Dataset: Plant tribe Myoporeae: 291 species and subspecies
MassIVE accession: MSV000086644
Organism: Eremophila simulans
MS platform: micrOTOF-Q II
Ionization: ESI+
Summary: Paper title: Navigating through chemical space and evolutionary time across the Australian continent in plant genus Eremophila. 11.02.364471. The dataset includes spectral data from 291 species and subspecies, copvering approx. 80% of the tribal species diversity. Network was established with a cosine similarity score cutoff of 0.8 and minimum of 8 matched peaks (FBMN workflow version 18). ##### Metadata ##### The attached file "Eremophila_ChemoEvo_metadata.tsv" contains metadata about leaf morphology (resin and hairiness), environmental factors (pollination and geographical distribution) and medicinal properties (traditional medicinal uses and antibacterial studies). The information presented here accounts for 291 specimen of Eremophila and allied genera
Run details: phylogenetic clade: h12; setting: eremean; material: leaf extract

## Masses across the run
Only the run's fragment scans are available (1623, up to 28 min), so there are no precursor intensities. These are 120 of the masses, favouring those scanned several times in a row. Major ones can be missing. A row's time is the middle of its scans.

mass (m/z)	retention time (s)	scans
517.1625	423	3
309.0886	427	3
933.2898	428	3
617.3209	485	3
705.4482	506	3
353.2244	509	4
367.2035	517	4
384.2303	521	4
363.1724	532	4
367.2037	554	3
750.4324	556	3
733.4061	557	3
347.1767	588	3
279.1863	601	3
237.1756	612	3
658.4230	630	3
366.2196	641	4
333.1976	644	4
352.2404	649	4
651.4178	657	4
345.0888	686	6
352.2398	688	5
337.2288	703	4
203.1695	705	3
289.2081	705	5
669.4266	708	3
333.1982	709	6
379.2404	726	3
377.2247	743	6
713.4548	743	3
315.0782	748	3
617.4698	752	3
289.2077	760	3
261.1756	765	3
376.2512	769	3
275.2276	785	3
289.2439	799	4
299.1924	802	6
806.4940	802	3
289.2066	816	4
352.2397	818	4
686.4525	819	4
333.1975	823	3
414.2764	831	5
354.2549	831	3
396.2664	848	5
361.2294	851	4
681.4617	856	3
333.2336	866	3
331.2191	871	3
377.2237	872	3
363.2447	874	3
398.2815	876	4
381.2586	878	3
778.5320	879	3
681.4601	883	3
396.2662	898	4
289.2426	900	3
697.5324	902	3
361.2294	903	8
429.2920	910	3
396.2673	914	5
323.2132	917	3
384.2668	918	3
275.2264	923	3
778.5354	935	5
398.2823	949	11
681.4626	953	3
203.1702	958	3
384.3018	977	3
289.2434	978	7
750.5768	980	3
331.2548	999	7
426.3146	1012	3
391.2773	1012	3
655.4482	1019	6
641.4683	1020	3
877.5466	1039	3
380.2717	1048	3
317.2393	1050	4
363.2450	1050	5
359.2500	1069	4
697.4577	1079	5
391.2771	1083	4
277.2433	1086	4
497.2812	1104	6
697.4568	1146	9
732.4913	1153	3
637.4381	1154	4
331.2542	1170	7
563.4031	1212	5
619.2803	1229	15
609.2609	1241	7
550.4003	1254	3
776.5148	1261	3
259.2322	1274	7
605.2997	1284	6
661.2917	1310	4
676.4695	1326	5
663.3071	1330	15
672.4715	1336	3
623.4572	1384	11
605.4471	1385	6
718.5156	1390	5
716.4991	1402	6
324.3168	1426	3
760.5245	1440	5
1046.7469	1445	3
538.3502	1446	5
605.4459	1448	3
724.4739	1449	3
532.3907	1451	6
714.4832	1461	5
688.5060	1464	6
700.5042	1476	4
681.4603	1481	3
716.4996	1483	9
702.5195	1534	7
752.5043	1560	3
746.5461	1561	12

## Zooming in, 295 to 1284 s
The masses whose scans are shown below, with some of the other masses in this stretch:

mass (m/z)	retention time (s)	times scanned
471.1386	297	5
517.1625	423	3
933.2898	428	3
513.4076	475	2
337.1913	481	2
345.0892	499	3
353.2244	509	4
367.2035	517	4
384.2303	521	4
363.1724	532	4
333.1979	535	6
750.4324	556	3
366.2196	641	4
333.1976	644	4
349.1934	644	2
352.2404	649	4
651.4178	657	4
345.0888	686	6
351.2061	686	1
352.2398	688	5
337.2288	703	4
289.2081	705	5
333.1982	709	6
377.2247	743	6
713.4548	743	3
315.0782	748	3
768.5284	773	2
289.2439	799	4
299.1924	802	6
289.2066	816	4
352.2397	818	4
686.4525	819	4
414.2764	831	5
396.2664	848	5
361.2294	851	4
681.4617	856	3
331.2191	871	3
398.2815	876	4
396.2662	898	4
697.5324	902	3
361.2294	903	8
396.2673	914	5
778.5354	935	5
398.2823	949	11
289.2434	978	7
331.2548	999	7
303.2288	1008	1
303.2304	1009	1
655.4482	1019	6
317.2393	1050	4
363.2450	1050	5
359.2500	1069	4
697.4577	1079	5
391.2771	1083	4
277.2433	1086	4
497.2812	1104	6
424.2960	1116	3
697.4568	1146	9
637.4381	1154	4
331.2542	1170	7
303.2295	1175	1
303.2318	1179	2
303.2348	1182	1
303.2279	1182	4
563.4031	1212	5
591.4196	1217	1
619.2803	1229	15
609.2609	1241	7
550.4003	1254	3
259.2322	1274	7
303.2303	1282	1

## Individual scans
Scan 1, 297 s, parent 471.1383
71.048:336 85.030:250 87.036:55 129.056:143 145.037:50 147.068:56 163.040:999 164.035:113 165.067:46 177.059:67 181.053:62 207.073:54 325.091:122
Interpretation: Likely metal adduct ion. Confidence 0.58.

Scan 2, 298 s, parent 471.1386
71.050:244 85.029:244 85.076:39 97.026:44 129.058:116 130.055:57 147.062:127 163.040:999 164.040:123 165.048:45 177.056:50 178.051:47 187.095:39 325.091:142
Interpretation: Likely metal adduct ion. Confidence 0.58.

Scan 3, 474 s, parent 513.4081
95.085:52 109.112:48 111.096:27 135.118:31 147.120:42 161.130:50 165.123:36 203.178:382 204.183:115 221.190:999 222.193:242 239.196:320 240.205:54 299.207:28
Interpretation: Tentative composition C30H57O6+. Confidence 0.73.
Annotated peaks: 221.190 = C15H25O+ | 203.178 = C15H23+ | 161.130 = C12H17+ | 95.085 = C7H11+

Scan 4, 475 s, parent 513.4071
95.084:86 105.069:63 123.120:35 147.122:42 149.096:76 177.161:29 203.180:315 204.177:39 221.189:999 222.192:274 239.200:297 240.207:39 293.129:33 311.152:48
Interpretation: Tentative composition C30H57O6+. Confidence 0.73.
Annotated peaks: 239.200 = C15H27O2+ | 221.189 = C15H25O+ | 203.180 = C15H23+ | 149.096 = C10H13O+ | 105.069 = C8H9+ | 95.084 = C7H11+

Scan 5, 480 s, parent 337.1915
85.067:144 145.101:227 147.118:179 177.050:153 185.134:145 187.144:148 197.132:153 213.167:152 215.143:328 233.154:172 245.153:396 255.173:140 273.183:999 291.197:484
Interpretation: Tentative composition C21H25N2O2+. Confidence 0.54.
Annotated peaks: 255.173 = C18H23O+ loss of C3H2N2O | 245.153 = C16H21O2+ loss of C5H4N2 | 233.154 = C15H21O2+ | 215.143 = C15H19O+ | 197.132 = C15H17+ | 187.144 = C9H19N2O2+ | 185.134 = C14H17+ | 147.118 = C11H15+

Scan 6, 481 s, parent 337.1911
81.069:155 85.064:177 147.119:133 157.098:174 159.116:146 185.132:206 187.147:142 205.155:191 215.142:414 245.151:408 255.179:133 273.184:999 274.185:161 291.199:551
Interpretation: Tentative composition C21H25N2O2+.

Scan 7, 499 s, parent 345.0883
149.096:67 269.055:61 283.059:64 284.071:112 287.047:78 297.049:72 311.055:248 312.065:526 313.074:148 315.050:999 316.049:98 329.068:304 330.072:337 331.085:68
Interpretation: Likely metal adduct ion. Confidence 0.66.

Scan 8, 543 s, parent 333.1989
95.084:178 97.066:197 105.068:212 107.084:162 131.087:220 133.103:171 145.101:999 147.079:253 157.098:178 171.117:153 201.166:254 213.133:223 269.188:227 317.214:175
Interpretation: Tentative composition C18H30NaO4+. The call may need more than this one scan. Confidence 0.52.
Annotated peaks: 269.188 = C17H26NaO+ loss of CH2O2 + H2O | 201.166 = C15H21+ | 171.117 = C13H15+ | 131.087 = C10H11+ | 97.066 = C6H9O+

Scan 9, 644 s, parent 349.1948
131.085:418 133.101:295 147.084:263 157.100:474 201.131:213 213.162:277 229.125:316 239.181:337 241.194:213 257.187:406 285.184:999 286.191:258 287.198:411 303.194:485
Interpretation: Tentative composition C18H30NaO5+. The call may need more than this one scan. Confidence 0.50.
Annotated peaks: 303.194 = C17H28NaO3+ loss of CH2O2 | 287.198 = C17H28NaO2+ loss of CH2O3 | 285.184 = C17H26NaO2+ loss of CH2O2 + H2O | 131.085 = C10H11+

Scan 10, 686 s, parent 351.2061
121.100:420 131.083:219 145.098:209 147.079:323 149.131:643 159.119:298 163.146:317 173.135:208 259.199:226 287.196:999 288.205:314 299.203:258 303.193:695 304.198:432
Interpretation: Tentative composition C22H27N2O2+. A better scan would help confirm this. Much of the strong signal is not assigned to this ion.

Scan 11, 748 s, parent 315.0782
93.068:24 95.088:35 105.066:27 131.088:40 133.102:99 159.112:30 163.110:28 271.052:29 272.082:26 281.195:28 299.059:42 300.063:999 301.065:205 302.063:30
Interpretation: Likely metal adduct ion. Confidence 0.62.

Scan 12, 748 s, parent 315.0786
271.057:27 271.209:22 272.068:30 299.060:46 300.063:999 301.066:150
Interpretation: Likely metal adduct ion. Confidence 0.62.

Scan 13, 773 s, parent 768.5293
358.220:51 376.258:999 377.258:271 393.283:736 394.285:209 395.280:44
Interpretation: Tentative composition C42H70N7O6+. This ion alone may not settle the call. Confidence 0.54.

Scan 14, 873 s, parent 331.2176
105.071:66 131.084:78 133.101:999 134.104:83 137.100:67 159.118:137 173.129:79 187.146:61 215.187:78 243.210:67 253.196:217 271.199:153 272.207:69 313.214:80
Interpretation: Tentative composition C23H27N2+. Confidence 0.50.
Annotated peaks: 253.196 = C19H25+ loss of C4H2N2 | 187.146 = C14H19+ | 159.118 = C12H15+ | 131.084 = C10H11+ | 105.071 = C8H9+

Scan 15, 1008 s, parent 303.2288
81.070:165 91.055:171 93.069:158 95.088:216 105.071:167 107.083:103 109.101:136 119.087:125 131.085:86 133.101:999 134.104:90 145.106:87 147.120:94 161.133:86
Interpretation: Tentative composition C20H31O2+. Confidence 0.84.
Annotated peaks: 161.133 = C12H17+ | 131.085 = C10H11+ | 119.087 = C9H11+ | 109.101 = C8H13+ | 105.071 = C8H9+ | 93.069 = C7H9+ | 91.055 = C7H7+ | 81.070 = C6H9+

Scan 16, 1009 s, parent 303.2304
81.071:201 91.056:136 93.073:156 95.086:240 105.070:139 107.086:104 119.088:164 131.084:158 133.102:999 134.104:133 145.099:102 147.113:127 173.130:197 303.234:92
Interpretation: Composition C20H31O2+; not identified further. Confidence 0.99.
Annotated peaks: 303.234 = precursor | 131.084 = C10H11+ | 107.086 = C8H11+ | 105.070 = C8H9+ | 95.086 = C7H11+ | 91.056 = C7H7+ | 81.071 = C6H9+

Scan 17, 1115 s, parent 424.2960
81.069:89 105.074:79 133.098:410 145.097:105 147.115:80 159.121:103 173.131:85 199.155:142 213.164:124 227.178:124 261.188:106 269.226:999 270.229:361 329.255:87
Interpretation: Tentatively CC(C=CC1=C(C)CCCC1(C)C)=CC=CC(C)=CCNC(Cc1cnc[nH]1)C(=O)O (C26H37N3O2, [M+H]+). Confidence 0.55.
Annotated peaks: 329.255 = C21H33N2O+ loss of C5H5NO | 269.226 = C20H29+ | 227.178 = C17H23+ | 213.164 = C16H21+ | 173.131 = C13H17+ | 81.069 = C6H9+
Possible structures for C26H37N3O2 [M+H]+ (probability): CC(C=CC1=C(C)CCCC1(C)C)=CC=CC(C)=CCNC(Cc1cnc[nH]1)C(=O)O 0.55 | other 0.45

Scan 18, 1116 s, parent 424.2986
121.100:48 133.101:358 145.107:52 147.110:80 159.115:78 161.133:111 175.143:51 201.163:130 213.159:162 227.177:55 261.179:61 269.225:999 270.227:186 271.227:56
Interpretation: Likely formula C26H37N3O2 ([M+H]+, ion C26H38N3O2+). Confidence 0.75.
Annotated peaks: 213.159 = C11H21N2O2+ | 201.163 = C15H21+ | 175.143 = C8H19N2O2+ | 161.133 = C12H17+ | 159.115 = C12H15+ | 121.100 = C9H13+
Possible structures for C26H37N3O2 [M+H]+ (probability): CC(C=CC1=C(C)CCCC1(C)C)=CC=CC(C)=CCNC(Cc1cnc[nH]1)C(=O)O 0.15 | other 0.85

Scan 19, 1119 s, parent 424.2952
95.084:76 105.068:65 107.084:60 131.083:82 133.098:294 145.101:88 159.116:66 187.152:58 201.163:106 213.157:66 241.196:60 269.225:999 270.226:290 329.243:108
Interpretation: Tentatively CC(C=CC1=C(C)CCCC1(C)C)=CC=CC(C)=CCNC(Cc1cnc[nH]1)C(=O)O or a related isomer (C26H37N3O2, [M+H]+). Confidence 0.60.
Annotated peaks: 241.196 = C18H25+ | 213.157 = C11H21N2O2+ | 201.163 = C15H21+ | 159.116 = C12H15+ | 131.083 = C5H11N2O2+ | 107.084 = C8H11+ | 105.068 = C8H9+ | 95.084 = C7H11+
Possible structures for C26H37N3O2 [M+H]+ (probability): CC(C=CC1=C(C)CCCC1(C)C)=CC=CC(C)=CCNC(Cc1cnc[nH]1)C(=O)O 0.26 | other 0.74

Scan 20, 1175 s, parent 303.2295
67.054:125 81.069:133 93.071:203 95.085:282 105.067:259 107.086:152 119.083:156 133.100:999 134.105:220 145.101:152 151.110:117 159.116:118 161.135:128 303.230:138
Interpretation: Composition C20H31O2+; not identified further. Confidence 0.99.
Annotated peaks: 303.230 = precursor | 159.116 = C12H15+ | 151.110 = C10H15O+ | 107.086 = C8H11+ | 95.085 = C7H11+ | 93.071 = C7H9+ | 81.069 = C6H9+ | 67.054 = C5H7+

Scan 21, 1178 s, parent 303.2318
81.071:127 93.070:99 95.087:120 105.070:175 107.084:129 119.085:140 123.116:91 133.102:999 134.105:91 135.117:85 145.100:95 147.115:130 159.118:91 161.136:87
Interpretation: Composition C20H31O2+; not identified further. Confidence 1.00.
Annotated peaks: 159.118 = C12H15+ | 147.115 = C11H15+ | 135.117 = C10H15+ | 123.116 = C9H15+ | 119.085 = C9H11+ | 107.084 = C8H11+ | 105.070 = C8H9+ | 93.070 = C7H9+ | 81.071 = C6H9+

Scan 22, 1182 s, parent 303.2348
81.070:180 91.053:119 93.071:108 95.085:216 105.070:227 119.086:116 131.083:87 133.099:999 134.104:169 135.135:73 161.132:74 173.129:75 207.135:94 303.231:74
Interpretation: Composition C20H31O2+; not identified further. Much of the strong signal is not assigned to this ion.

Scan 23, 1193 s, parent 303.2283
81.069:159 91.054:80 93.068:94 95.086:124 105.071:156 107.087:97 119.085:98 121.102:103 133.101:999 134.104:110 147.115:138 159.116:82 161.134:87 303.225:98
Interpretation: Tentative composition C20H31O2+. Confidence 0.75.
Annotated peaks: 161.134 = C12H17+ | 159.116 = C12H15+ | 147.115 = C11H15+ | 121.102 = C9H13+ | 119.085 = C9H11+ | 107.087 = C8H11+ | 105.071 = C8H9+ | 95.086 = C7H11+ | 93.068 = C7H9+ | 91.054 = C7H7+ | 81.069 = C6H9+

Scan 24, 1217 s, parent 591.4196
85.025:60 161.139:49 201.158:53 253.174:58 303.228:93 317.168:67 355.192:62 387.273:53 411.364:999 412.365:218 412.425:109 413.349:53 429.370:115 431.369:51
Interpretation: Tentatively CCC(CCC(C)C1CCC2C3C(=O)C=C4CC(OC5OC(CO)C(O)C(O)C5O)CCC4(C)C3CCC12C)C(C)C or a related isomer (C35H58O7, [M+H]+). Confidence 0.57. Class: Steroids and steroid derivatives.
Annotated peaks: 429.370 = C29H49O2+ | 411.364 = C29H47O+ | 387.273 = C21H39O6+ | 303.228 = C20H31O2+

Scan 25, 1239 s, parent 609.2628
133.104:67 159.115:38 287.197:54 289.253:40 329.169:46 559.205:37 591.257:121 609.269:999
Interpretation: Tentative composition C32H42NaO10+. A better scan would help confirm this. Confidence 0.76.
Annotated peaks: 609.269 = precursor | 591.257 = C32H40NaO9+ loss of H2O | 329.169 = C18H26NaO4+

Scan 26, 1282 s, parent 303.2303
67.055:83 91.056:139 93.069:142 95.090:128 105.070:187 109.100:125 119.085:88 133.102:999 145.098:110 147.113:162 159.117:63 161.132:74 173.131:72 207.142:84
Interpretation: Composition C20H31O2+; not identified further. Confidence 0.99.
Annotated peaks: 173.131 = C13H17+ | 161.132 = C12H17+ | 159.117 = C12H15+ | 119.085 = C9H11+ | 109.100 = C8H13+ | 105.070 = C8H9+ | 93.069 = C7H9+ | 91.056 = C7H7+ | 67.055 = C5H7+

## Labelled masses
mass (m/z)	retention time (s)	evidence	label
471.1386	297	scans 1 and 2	probably a metal adduct ion
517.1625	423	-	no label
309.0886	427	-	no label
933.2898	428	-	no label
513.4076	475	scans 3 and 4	tentatively C30H57O6+
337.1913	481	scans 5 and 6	tentatively C21H25N2O2+
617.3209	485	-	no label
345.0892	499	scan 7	probably a metal adduct ion
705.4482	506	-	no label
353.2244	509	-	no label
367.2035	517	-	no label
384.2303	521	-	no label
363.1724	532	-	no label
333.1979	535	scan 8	tentatively C18H30NaO4+
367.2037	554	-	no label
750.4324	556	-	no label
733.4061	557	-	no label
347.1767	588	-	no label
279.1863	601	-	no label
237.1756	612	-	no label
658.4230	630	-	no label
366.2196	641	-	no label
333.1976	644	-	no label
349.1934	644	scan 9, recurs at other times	tentatively C18H30NaO5+ (perhaps background, or a peak's tail)
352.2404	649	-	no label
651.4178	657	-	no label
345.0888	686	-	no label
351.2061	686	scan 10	tentatively C22H27N2O2+ (the spectrum may be mixed)
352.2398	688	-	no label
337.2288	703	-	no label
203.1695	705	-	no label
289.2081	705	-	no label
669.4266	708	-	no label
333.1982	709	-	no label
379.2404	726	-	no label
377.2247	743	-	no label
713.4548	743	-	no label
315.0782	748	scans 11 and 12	probably a metal adduct ion
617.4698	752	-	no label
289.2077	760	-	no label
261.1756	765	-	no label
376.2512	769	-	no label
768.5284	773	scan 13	tentatively C42H70N7O6+
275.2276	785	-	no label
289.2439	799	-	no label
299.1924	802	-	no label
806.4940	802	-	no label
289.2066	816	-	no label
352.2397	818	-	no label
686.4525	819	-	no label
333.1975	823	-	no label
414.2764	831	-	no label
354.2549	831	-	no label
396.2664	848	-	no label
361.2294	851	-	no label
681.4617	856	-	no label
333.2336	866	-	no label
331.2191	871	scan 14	tentatively C23H27N2+
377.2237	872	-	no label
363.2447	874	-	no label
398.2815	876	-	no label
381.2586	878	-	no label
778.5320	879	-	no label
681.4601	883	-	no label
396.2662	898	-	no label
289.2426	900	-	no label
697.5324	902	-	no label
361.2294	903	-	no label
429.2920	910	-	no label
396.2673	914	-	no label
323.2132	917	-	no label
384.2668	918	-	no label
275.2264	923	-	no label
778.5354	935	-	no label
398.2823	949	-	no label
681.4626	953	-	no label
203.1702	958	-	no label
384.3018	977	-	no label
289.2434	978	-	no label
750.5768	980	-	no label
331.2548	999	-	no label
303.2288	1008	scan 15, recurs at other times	tentatively C20H31O2+ (perhaps background, or a peak's tail)
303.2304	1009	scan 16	C20H31O2+
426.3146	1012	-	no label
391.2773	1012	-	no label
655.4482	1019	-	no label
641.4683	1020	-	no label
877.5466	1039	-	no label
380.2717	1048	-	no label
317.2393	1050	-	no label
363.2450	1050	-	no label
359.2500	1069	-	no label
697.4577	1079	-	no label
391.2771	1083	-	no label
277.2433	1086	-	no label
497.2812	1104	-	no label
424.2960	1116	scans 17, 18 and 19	tentatively CC(C=CC1=C(C)CCCC1(C)C)=CC=CC(C)=CCNC(Cc1cnc[nH]1)C(=O)O, C26H37N3O2 [M+H]+
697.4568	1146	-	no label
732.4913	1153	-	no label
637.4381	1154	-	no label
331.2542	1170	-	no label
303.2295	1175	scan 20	C20H31O2+
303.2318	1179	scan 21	C20H31O2+
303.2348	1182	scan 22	probably C20H31O2+ (the spectrum may be mixed)
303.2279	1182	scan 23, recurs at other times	tentatively C20H31O2+ (perhaps background, or a peak's tail)
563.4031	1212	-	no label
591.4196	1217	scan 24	tentatively CCC(CCC(C)C1CCC2C3C(=O)C=C4CC(OC5OC(CO)C(O)C(O)C5O)CCC4(C)C3CCC12C)C(C)C or an isomer, C35H58O7 [M+H]+
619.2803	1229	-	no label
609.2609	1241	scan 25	tentatively C32H42NaO10+
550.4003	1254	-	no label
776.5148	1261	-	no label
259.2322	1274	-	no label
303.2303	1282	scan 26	C20H31O2+
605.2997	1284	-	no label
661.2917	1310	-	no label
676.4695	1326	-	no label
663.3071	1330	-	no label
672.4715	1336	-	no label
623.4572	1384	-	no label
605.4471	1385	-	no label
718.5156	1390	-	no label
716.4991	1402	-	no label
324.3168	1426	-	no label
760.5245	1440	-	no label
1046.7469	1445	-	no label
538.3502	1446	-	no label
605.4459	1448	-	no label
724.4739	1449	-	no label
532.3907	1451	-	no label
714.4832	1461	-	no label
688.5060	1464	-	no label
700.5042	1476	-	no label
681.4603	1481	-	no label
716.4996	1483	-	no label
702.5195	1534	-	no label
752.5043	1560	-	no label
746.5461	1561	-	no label